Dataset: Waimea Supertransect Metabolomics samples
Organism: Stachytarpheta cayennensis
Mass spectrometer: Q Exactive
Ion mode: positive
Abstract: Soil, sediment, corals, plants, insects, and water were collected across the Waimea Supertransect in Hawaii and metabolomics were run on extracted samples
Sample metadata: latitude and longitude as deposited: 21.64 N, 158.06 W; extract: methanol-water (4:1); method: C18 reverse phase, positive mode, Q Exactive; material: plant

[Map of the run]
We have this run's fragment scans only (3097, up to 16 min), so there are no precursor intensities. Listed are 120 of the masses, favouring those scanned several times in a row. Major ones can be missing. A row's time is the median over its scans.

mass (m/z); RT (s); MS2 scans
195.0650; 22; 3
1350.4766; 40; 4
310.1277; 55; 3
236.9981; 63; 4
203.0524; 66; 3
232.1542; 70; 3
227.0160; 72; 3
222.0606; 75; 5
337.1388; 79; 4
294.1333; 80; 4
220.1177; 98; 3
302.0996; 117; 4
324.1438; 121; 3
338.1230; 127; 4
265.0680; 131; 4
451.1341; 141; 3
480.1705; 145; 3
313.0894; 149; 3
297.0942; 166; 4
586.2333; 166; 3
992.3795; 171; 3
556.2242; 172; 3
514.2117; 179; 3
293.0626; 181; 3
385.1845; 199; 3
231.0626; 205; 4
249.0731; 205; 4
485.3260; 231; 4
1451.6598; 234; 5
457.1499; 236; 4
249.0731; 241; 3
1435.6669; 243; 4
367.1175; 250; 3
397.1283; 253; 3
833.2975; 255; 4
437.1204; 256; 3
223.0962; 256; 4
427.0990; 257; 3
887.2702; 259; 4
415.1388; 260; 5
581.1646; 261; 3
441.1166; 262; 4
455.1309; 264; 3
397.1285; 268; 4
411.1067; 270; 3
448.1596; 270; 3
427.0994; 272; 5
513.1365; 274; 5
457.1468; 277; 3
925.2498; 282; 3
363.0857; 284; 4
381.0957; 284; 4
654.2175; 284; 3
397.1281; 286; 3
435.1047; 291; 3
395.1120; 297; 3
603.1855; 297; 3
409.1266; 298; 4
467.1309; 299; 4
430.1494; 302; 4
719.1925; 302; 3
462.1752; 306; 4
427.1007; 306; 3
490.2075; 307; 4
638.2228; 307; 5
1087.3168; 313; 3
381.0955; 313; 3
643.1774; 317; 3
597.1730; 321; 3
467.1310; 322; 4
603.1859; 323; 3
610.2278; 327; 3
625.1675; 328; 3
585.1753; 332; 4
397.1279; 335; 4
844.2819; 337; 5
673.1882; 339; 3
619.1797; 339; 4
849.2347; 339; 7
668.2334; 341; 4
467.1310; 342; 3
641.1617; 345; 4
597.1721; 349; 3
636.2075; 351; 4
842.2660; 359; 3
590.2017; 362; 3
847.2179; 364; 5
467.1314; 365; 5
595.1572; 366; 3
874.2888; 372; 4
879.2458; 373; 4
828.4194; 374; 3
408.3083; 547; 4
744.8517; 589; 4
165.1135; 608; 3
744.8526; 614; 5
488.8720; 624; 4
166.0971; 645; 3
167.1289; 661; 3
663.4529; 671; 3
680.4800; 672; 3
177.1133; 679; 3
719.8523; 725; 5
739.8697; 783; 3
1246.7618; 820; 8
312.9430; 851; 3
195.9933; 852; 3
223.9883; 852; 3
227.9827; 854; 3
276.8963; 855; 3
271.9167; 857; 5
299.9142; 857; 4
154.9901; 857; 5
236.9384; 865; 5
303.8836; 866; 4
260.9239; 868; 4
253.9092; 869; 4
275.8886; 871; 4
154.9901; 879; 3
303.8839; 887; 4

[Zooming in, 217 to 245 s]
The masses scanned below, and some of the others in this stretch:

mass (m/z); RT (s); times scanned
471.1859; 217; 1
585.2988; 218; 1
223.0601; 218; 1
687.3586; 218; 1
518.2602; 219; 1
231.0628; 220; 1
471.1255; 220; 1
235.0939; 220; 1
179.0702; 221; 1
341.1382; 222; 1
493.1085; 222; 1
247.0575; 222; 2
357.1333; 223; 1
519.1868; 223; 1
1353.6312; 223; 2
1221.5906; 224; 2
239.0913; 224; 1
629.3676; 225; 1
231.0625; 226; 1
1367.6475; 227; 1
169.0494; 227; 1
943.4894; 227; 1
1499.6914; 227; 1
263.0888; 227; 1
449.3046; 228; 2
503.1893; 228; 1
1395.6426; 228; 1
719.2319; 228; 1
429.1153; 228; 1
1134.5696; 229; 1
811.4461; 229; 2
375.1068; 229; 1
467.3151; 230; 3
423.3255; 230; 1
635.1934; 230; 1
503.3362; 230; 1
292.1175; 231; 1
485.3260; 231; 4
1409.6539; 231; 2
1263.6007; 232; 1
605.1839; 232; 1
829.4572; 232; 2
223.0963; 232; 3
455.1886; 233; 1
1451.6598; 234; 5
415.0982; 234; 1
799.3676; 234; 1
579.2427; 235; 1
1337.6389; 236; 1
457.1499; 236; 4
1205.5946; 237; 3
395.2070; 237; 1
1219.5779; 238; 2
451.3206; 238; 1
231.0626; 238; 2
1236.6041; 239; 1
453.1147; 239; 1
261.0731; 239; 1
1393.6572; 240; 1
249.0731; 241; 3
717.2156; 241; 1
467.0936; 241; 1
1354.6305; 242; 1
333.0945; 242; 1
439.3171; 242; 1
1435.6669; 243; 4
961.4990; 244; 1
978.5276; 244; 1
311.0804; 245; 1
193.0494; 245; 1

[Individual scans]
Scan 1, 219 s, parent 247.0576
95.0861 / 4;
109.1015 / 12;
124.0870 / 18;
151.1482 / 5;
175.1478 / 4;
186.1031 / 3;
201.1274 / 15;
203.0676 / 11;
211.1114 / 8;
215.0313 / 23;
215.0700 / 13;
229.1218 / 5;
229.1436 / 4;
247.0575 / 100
Tentative composition C11H12NaO5+. This scan alone may not settle the call.

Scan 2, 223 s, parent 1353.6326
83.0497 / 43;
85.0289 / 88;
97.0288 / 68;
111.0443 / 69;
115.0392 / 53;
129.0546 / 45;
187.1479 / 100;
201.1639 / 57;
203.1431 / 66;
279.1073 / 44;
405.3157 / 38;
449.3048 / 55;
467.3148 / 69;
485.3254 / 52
Tentative composition C63H101O31+.
Annotated peaks: m/z 83.0497 C5H7O+; m/z 85.0289 C4H5O2+; m/z 97.0288 C5H5O2+; m/z 111.0443 C6H7O2+; m/z 115.0392 C5H7O3+; m/z 129.0546 C6H9O3+; m/z 187.1479 C14H19+; m/z 201.1639 C15H21+; m/z 203.1431 C14H19O+; m/z 279.1073 C11H19O8+; m/z 405.3157 C29H41O+; m/z 449.3048 C30H41O3+; m/z 467.3148 C30H43O4+; m/z 485.3254 C30H45O5+

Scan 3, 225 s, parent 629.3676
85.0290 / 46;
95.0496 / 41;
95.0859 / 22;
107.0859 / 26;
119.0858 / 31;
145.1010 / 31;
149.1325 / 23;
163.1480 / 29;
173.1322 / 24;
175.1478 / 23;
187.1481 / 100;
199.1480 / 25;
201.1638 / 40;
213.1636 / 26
Ranked ion formulas (unconfirmed): C36H53O9+ 0.75. If right, neutral C36H52O9, [M+H]+. If C36H53O9+: peaks explained: 213.1636 C16H21+, 201.1638 C15H21+, 199.1480 C15H19+, 187.1481 C14H19+, 175.1478 C13H19+, 173.1322 C13H17+, 163.1480 C12H19+, 149.1325 C11H17+, 145.1010 C11H13+, 119.0858 C9H11+, 107.0859 C8H11+, 95.0859 C7H11+, 95.0496 C6H7O+, 85.0290 C4H5O2+. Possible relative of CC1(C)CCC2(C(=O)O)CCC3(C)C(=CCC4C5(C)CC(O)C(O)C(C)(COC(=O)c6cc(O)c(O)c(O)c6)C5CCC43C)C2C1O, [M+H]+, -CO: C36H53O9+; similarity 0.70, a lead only.

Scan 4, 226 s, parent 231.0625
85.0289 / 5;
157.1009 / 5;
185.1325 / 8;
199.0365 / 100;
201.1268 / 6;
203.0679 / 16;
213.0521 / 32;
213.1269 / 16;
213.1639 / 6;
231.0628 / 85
Ion C11H12NaO4+, likely [M+Na]+ of C11H12O4; structure open. This scan alone may not settle the call.
Annotated peaks: m/z 85.0289 C4H5O2+; m/z 199.0365 C10H8NaO3+ loss of CH4O; m/z 203.0679 C10H12NaO3+ loss of CO; m/z 213.0521 C11H10NaO3+ loss of H2O; m/z 231.0628 C11H12NaO4+ (precursor)

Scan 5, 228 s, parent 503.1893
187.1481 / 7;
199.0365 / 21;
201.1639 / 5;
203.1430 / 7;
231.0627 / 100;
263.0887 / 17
Tentative composition C24H32NaO10+.
Annotated peaks: m/z 187.1481 C14H19+; m/z 199.0365 C10H8NaO3+; m/z 201.1639 C15H21+; m/z 203.1430 C14H19O+; m/z 231.0627 C11H12NaO4+; m/z 263.0887 C12H16NaO5+

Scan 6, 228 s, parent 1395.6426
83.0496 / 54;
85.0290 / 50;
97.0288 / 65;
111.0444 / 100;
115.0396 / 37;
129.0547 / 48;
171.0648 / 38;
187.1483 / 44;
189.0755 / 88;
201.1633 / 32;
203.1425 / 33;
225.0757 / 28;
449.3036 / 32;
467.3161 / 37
Low-mass fragments fit 129.0547 C6H9O3+, 115.0396 C5H7O3+, 111.0444 C6H7O2+, 97.0288 C5H5O2+, 85.0290 C4H5O2+, 83.0496 C5H7O+.

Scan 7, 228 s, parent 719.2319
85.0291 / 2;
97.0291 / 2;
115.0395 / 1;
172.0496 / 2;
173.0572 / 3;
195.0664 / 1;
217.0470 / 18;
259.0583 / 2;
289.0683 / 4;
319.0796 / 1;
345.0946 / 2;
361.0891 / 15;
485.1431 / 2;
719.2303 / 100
[M+Na]+ of C36H40O14; a weak lead is Pinoresinol-4'-o-[6'-o-(e)-feruloyl]-beta-glucopyranoside, COc1cc(C=CC(=O)OCC2OC(Oc3ccc(C4OCC5C(c6ccc(O)c(OC)c6)OCC45)cc3OC)C(O)C(O)C2O)ccc1O or something close to it.
Structure candidates for C36H40O14 [M+Na]+, most likely first: 15% Pinoresinol-4'-o-[6'-o-(e)-feruloyl]-beta-glucopyranoside, COc1cc(C=CC(=O)OCC2OC(Oc3ccc(C4OCC5C(c6ccc(O)c(OC)c6)OCC45)cc3OC)C(O)C(O)C2O)ccc1O; 85% none of these
Annotated peaks: m/z 85.0291 C4H5O2+; m/z 97.0291 C5H5O2+; m/z 115.0395 C5H7O3+; m/z 173.0572 C9H10NaO2+; m/z 195.0664 C10H11O4+; m/z 217.0470 C10H10NaO4+; m/z 259.0583 C12H12NaO5+; m/z 289.0683 C13H14NaO6+; m/z 319.0796 C14H16NaO7+; m/z 345.0946 C16H18NaO7+; m/z 361.0891 C16H18NaO8+; m/z 485.1431 C23H26NaO10+; m/z 719.2303 C36H40NaO14+ (precursor)

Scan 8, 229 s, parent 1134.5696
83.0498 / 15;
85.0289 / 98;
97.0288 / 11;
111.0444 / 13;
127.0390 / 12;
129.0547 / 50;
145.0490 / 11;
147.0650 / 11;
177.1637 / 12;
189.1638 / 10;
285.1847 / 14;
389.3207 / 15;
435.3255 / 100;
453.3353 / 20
Ion C54H88NO24+, likely [M+NH4]+ of C54H84O24; structure open.
Annotated peaks: m/z 83.0498 C5H7O+; m/z 85.0289 C4H5O2+; m/z 97.0288 C5H5O2+; m/z 111.0444 C6H7O2+; m/z 127.0390 C6H7O3+; m/z 129.0547 C6H9O3+; m/z 145.0490 C6H9O4+; m/z 147.0650 C6H11O4+; m/z 177.1637 C13H21+; m/z 189.1638 C14H21+; m/z 285.1847 C19H25O2+; m/z 389.3207 C29H41+; m/z 435.3255 C30H43O2+

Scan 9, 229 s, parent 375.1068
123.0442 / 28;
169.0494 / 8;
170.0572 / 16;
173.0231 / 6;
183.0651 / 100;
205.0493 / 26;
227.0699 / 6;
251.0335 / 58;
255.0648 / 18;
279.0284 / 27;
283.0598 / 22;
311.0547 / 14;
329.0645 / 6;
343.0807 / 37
Ion C19H19O8+, likely [M+H]+ of C19H18O8; structure open.
Annotated peaks: m/z 123.0442 C7H7O2+; m/z 169.0494 C8H9O4+; m/z 170.0572 C8H10O4+•; m/z 183.0651 C9H11O4+; m/z 205.0493 C11H9O4+; m/z 227.0699 C14H11O3+; m/z 255.0648 C15H11O4+; m/z 283.0598 C16H11O5+ loss of C3H8O3; m/z 311.0547 C17H11O6+; m/z 343.0807 C18H15O7+ loss of CH4O

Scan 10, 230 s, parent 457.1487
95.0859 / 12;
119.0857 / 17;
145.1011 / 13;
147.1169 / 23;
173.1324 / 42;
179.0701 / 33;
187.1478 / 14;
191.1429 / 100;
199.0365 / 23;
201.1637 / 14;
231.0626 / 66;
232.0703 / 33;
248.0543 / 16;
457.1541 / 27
Ion C22H26NaO9+, likely [M+Na]+ of C22H26O9; structure open. This scan alone may not settle the call.
Structure candidates for C22H26O9 [M+Na]+, most likely first: 10% COc1cc(C(=O)C(CO)Oc2c(OC)cc(C=CCO)cc2OC)cc(OC)c1O (in silico); 4% COc1cc(C(O)C(CO)Oc2c(OC)cc(C=CCO)cc2OC)cc2c1OCO2 (in silico); 86% none of these
Annotated peaks: m/z 95.0859 C7H11+; m/z 119.0857 C9H11+; m/z 145.1011 C11H13+; m/z 147.1169 C11H15+; m/z 173.1324 C13H17+; m/z 179.0701 C10H11O3+; m/z 187.1478 C14H19+; m/z 191.1429 C13H19O+; m/z 199.0365 C10H8NaO3+; m/z 201.1637 C15H21+; m/z 231.0626 C11H12NaO4+; m/z 232.0703 C11H13NaO4+•

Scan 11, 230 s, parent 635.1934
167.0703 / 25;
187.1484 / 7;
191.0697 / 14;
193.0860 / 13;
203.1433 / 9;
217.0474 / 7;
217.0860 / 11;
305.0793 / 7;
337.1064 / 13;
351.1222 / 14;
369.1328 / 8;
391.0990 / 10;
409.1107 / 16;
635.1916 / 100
Unknown.

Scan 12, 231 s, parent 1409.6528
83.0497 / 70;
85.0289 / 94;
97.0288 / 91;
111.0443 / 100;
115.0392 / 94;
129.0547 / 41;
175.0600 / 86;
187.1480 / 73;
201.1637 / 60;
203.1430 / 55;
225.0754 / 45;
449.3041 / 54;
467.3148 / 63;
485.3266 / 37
Low-mass fragments fit 129.0547 C6H9O3+, 115.0392 C5H7O3+, 111.0443 C6H7O2+, 97.0288 C5H5O2+, 85.0289 C4H5O2+, 83.0497 C5H7O+.

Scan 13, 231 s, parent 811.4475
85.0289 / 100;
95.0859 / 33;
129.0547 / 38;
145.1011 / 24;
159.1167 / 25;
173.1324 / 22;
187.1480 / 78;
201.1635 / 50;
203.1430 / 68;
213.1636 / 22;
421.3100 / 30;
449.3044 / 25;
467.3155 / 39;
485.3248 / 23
Ion C42H67O15+, likely [M+H]+ of C42H66O15; structure open.
Annotated peaks: m/z 85.0289 C4H5O2+; m/z 95.0859 C7H11+; m/z 129.0547 C6H9O3+; m/z 145.1011 C11H13+; m/z 159.1167 C12H15+; m/z 173.1324 C13H17+; m/z 187.1480 C14H19+; m/z 201.1635 C15H21+; m/z 203.1430 C14H19O+; m/z 213.1636 C16H21+; m/z 421.3100 C29H41O2+; m/z 449.3044 C30H41O3+; m/z 467.3155 C30H43O4+

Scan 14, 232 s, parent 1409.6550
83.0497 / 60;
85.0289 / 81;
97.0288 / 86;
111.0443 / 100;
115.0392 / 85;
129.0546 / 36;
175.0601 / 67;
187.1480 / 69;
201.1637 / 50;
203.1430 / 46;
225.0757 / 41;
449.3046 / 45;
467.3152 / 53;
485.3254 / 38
Low-mass fragments fit 129.0546 C6H9O3+, 115.0392 C5H7O3+, 111.0443 C6H7O2+, 97.0288 C5H5O2+, 85.0289 C4H5O2+, 83.0497 C5H7O+.

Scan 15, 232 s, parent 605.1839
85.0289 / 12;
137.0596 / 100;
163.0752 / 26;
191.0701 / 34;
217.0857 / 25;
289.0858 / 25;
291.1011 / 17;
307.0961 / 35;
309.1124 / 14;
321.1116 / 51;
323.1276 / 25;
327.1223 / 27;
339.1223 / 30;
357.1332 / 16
Ion C29H33O14+, likely [M+H]+ of C29H32O14; structure open.
Annotated peaks: m/z 85.0289 C4H5O2+; m/z 137.0596 C8H9O2+; m/z 163.0752 C10H11O2+; m/z 191.0701 C11H11O3+; m/z 217.0857 C13H13O3+; m/z 289.0858 C19H13O3+; m/z 291.1011 C19H15O3+; m/z 307.0961 C19H15O4+; m/z 309.1124 C19H17O4+; m/z 321.1116 C20H17O4+; m/z 323.1276 C20H19O4+; m/z 327.1223 C19H19O5+; m/z 339.1223 C20H19O5+; m/z 357.1332 C20H21O6+

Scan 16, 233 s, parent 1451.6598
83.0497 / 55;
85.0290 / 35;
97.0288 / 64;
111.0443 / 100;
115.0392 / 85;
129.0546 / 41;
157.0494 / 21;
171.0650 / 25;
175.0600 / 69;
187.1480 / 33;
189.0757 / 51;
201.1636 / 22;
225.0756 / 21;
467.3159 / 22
Low-mass fragments fit 129.0546 C6H9O3+, 115.0392 C5H7O3+, 111.0443 C6H7O2+, 97.0288 C5H5O2+, 85.0290 C4H5O2+, 83.0497 C5H7O+.

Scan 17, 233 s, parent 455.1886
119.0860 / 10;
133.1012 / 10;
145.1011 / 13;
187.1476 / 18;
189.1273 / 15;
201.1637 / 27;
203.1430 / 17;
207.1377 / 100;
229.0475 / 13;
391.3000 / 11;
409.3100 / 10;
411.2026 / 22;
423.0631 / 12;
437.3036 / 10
Low-mass fragments fit 145.1011 C11H13+, 133.1012 C10H13+, 119.0860 C9H11+.

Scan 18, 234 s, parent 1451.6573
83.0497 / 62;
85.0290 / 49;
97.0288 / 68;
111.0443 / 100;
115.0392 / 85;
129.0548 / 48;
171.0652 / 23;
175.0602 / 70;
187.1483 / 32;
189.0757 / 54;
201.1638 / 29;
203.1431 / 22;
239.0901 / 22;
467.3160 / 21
Low-mass fragments fit 129.0548 C6H9O3+, 115.0392 C5H7O3+, 111.0443 C6H7O2+, 97.0288 C5H5O2+, 85.0290 C4H5O2+, 83.0497 C5H7O+.

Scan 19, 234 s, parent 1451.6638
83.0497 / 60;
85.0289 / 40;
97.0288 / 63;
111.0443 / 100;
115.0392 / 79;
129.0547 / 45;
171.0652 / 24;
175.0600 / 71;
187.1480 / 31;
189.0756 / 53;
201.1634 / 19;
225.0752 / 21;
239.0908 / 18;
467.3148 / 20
Low-mass fragments fit 129.0547 C6H9O3+, 115.0392 C5H7O3+, 111.0443 C6H7O2+, 97.0288 C5H5O2+, 85.0289 C4H5O2+, 83.0497 C5H7O+.

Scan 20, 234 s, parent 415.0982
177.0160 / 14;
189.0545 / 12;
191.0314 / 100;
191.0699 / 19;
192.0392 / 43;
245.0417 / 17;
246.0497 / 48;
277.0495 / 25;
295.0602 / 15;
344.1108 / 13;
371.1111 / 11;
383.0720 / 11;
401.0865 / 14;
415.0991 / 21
Precursor loses CH4O to 383.0720. Ranked ion formulas (unconfirmed): C19H20NaO9+ 0.16.

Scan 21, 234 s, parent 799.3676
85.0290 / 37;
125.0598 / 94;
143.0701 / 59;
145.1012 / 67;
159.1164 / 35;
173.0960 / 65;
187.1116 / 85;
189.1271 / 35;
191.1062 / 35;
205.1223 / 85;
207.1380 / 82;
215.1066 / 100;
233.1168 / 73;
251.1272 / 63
Low-mass fragments fit 145.1012 C11H13+, 125.0598 C7H9O2+, 85.0290 C4H5O2+.

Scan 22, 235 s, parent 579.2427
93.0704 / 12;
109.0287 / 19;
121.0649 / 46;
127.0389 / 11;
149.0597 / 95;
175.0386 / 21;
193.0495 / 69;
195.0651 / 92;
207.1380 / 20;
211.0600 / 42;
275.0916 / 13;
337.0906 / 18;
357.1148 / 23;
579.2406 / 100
Low-mass fragments fit 127.0389 C6H7O3+, 121.0649 C8H9O+, 109.0287 C6H5O2+, 93.0704 C7H9+.

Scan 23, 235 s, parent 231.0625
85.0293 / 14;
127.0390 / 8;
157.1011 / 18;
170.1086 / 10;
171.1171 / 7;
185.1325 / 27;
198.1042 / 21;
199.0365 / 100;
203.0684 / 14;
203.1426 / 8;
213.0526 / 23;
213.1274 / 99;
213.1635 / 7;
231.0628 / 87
Tentative composition C11H12NaO4+. This scan alone may not settle the call.

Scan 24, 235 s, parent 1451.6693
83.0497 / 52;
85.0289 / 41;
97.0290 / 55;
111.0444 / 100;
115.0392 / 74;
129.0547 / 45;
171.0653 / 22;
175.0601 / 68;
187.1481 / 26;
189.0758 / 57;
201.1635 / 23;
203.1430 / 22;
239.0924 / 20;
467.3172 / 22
Low-mass fragments fit 129.0547 C6H9O3+, 115.0392 C5H7O3+, 111.0444 C6H7O2+, 97.0290 C5H5O2+, 85.0289 C4H5O2+, 83.0497 C5H7O+.

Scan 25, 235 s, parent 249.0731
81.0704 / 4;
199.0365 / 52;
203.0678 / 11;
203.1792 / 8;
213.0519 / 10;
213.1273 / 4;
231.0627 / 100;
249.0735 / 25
Tentatively Genipin, COC(=O)C1=COC(O)C2C(CO)=CCC12 (C11H14O5, [M+Na]+). Class: Prenol lipids.
Structure candidates for C11H14O5 [M+Na]+, most likely first: 57% Genipin, COC(=O)C1=COC(O)C2C(CO)=CCC12; 7% COC(=O)C1=C2CCC(C)=C2C(O)OC1O; 36% none of these
Annotated peaks: m/z 81.0704 C6H9+; m/z 203.0678 C10H12NaO3+ loss of CH2O2; m/z 231.0627 C11H12NaO4+ loss of H2O; m/z 249.0735 C11H14NaO5+ (precursor)

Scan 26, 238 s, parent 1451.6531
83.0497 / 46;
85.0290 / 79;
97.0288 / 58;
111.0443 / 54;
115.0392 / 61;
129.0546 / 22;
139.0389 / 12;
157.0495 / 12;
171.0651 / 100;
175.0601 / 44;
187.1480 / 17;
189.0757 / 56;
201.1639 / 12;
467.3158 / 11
Low-mass fragments fit 139.0389 C7H7O3+, 129.0546 C6H9O3+, 115.0392 C5H7O3+, 111.0443 C6H7O2+, 97.0288 C5H5O2+, 85.0290 C4H5O2+, 83.0497 C5H7O+.

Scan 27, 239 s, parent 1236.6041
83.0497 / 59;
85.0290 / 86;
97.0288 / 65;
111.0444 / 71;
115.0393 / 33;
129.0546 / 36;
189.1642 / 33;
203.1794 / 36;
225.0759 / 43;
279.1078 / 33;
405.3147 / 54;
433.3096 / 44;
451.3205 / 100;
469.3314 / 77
Tentative composition C58H94NO27+. This ion alone may not settle the call.
Annotated peaks: m/z 83.0497 C5H7O+; m/z 85.0290 C4H5O2+; m/z 97.0288 C5H5O2+; m/z 111.0444 C6H7O2+; m/z 115.0393 C5H7O3+; m/z 129.0546 C6H9O3+; m/z 189.1642 C14H21+; m/z 203.1794 C15H23+; m/z 225.0759 C11H13O5+; m/z 279.1078 C11H19O8+; m/z 405.3147 C29H41O+; m/z 433.3096 C30H41O2+; m/z 451.3205 C30H43O3+; m/z 469.3314 C30H45O4+

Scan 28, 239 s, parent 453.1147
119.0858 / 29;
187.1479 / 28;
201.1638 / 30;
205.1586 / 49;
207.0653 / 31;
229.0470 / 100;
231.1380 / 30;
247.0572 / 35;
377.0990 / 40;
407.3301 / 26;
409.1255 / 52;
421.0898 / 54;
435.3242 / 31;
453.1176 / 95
Ion C22H22NaO9+, likely [M+Na]+ of C22H22O9; structure open.
Annotated peaks: m/z 119.0858 C9H11+; m/z 187.1479 C14H19+; m/z 207.0653 C11H11O4+; m/z 229.0470 C11H10NaO4+; m/z 231.1380 C15H19O2+; m/z 247.0572 C11H12NaO5+; m/z 377.0990 C20H18NaO6+ loss of C2H4O3; m/z 409.1255 C21H22NaO7+ loss of CO2; m/z 421.0898 C21H18NaO8+ loss of CH4O; m/z 453.1176 C22H22NaO9+ (precursor)

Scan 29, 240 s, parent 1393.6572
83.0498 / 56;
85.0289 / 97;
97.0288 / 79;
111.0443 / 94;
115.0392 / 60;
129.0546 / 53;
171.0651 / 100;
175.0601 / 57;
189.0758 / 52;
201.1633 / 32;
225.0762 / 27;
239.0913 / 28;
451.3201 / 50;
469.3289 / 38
Tentative composition C66H105O31+.
Annotated peaks: m/z 83.0498 C5H7O+; m/z 85.0289 C4H5O2+; m/z 97.0288 C5H5O2+; m/z 111.0443 C6H7O2+; m/z 115.0392 C5H7O3+; m/z 129.0546 C6H9O3+; m/z 171.0651 C8H11O4+; m/z 175.0601 C7H11O5+; m/z 189.0758 C8H13O5+; m/z 201.1633 C15H21+; m/z 225.0762 C11H13O5+; m/z 239.0913 C12H15O5+; m/z 451.3201 C30H43O3+

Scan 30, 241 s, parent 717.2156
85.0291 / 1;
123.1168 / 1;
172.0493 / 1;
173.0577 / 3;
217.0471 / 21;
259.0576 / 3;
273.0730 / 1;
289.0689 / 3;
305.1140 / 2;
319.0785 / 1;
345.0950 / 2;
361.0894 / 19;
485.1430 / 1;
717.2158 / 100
Low-mass fragments fit 123.1168 C9H15+, 85.0291 C4H5O2+.

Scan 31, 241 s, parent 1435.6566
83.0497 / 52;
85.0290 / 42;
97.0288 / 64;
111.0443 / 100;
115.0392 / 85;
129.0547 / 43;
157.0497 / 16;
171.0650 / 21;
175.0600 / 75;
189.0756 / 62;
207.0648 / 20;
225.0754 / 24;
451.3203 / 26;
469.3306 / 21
Low-mass fragments fit 129.0547 C6H9O3+, 115.0392 C5H7O3+, 111.0443 C6H7O2+, 97.0288 C5H5O2+, 85.0290 C4H5O2+, 83.0497 C5H7O+.

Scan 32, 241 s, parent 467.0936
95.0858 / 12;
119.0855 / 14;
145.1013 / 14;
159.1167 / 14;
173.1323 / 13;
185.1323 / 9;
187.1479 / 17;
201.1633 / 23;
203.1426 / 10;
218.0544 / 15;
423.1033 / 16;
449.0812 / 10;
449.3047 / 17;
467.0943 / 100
Ion C22H20NaO10+, likely [M+Na]+ of C22H20O10; structure open. This scan alone may not settle the call.
Annotated peaks: m/z 95.0858 C7H11+; m/z 119.0855 C9H11+; m/z 145.1013 C11H13+; m/z 159.1167 C12H15+; m/z 185.1323 C14H17+; m/z 218.0544 C10H11NaO4+•; m/z 467.0943 C22H20NaO10+ (precursor)

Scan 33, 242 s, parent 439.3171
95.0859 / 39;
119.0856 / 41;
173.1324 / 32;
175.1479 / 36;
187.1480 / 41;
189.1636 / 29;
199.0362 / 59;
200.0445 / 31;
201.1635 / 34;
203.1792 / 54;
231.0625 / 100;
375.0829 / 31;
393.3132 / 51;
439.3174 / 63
Tentative composition C24H43N2O5+. The call may need more than this one scan.
Annotated peaks: m/z 95.0859 C7H11+; m/z 119.0856 C9H11+; m/z 173.1324 C13H17+; m/z 175.1479 C13H19+; m/z 187.1480 C14H19+; m/z 189.1636 C14H21+; m/z 199.0362 C7H7N2O5+; m/z 201.1635 C15H21+; m/z 203.1792 C15H23+; m/z 393.3132 C23H41N2O3+ loss of CH2O2; m/z 439.3174 C24H43N2O5+ (precursor)

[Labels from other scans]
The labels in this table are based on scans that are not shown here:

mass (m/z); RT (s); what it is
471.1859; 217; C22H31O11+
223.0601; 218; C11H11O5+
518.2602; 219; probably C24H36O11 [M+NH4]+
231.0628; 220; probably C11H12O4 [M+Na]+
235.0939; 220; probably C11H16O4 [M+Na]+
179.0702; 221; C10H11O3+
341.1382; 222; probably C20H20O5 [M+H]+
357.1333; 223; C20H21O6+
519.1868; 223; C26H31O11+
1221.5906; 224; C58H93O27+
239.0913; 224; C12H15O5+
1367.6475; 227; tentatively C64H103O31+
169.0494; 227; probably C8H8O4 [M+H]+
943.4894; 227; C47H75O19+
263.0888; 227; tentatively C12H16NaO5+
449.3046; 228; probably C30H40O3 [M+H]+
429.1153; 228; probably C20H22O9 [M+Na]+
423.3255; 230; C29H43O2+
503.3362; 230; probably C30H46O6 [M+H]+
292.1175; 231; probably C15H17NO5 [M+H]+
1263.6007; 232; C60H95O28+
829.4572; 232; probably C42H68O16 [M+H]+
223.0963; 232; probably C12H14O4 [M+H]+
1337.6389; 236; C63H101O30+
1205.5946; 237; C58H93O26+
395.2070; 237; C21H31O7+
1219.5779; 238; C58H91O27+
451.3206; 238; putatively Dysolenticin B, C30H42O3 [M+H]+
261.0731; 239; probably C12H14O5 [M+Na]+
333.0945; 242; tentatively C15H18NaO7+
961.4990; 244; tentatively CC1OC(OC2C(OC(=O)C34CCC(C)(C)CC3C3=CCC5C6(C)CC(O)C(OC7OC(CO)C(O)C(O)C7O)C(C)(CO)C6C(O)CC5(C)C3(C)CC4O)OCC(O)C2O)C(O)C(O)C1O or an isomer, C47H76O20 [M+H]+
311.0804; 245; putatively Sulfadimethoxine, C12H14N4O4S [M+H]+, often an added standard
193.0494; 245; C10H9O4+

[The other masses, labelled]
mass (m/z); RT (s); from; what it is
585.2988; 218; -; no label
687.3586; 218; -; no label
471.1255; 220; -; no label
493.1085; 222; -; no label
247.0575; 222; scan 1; tentatively C11H12NaO5+
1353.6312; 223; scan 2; tentatively C63H101O31+
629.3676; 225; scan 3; no label
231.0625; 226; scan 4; probably C11H12O4 [M+Na]+
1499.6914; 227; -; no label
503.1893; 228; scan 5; tentatively C24H32NaO10+
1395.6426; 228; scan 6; no label
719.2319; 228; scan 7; tentatively Pinoresinol-4'-o-[6'-o-(e)-feruloyl]-beta-glucopyranoside or an isomer, C36H40O14 [M+Na]+
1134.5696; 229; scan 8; probably C54H84O24 [M+NH4]+
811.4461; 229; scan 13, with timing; probably [M+H-H2O]+ of the molecule that gives 829.4572 (C42H68O16)
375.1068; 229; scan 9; probably C19H18O8 [M+H]+
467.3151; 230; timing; probably [M+H-2H2O]+ of the molecule that gives 503.3362 (C30H46O6)
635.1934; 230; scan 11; no label
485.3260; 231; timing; probably [M+H-H2O]+ of the molecule that gives 503.3362 (C30H46O6)
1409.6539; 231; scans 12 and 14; no label
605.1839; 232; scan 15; probably C29H32O14 [M+H]+
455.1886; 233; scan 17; no label
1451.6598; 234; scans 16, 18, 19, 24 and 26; no label
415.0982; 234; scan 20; no label
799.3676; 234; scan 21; no label
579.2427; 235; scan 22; no label
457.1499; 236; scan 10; probably C22H26O9 [M+Na]+
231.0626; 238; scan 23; tentatively C11H12NaO4+
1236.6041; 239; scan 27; tentatively C58H94NO27+
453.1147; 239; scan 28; probably C22H22O9 [M+Na]+
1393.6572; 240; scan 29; tentatively C66H105O31+
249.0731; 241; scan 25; tentatively Genipin, C11H14O5 [M+Na]+
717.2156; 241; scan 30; no label
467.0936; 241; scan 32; probably C22H20O10 [M+Na]+
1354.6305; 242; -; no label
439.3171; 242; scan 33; tentatively C24H43N2O5+
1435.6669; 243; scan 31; no label
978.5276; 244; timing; probably [M+NH4]+ of the molecule that gives 961.4990 (C47H76O20)

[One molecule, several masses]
- At 230 s, 3 masses probably come from one molecule, C30H46O6: 503.3362 [M+H]+, 485.3260 [M+H-H2O]+ and 467.3151 [M+H-2H2O]+.
- At 232 s, 2 masses probably come from one molecule, C42H68O16: 829.4572 [M+H]+ and 811.4461 [M+H-H2O]+.
- At 244 s, 2 masses probably come from one molecule, tentatively CC1OC(OC2C(OC(=O)C34CCC(C)(C)CC3C3=CCC5C6(C)CC(O)C(OC7OC(CO)C(O)C(O)C7O)C(C)(CO)C6C(O)CC5(C)C3(C)CC4O)OCC(O)C2O)C(O)C(O)C1O or an isomer (C47H76O20): 961.4990 [M+H]+ and 978.5276 [M+NH4]+.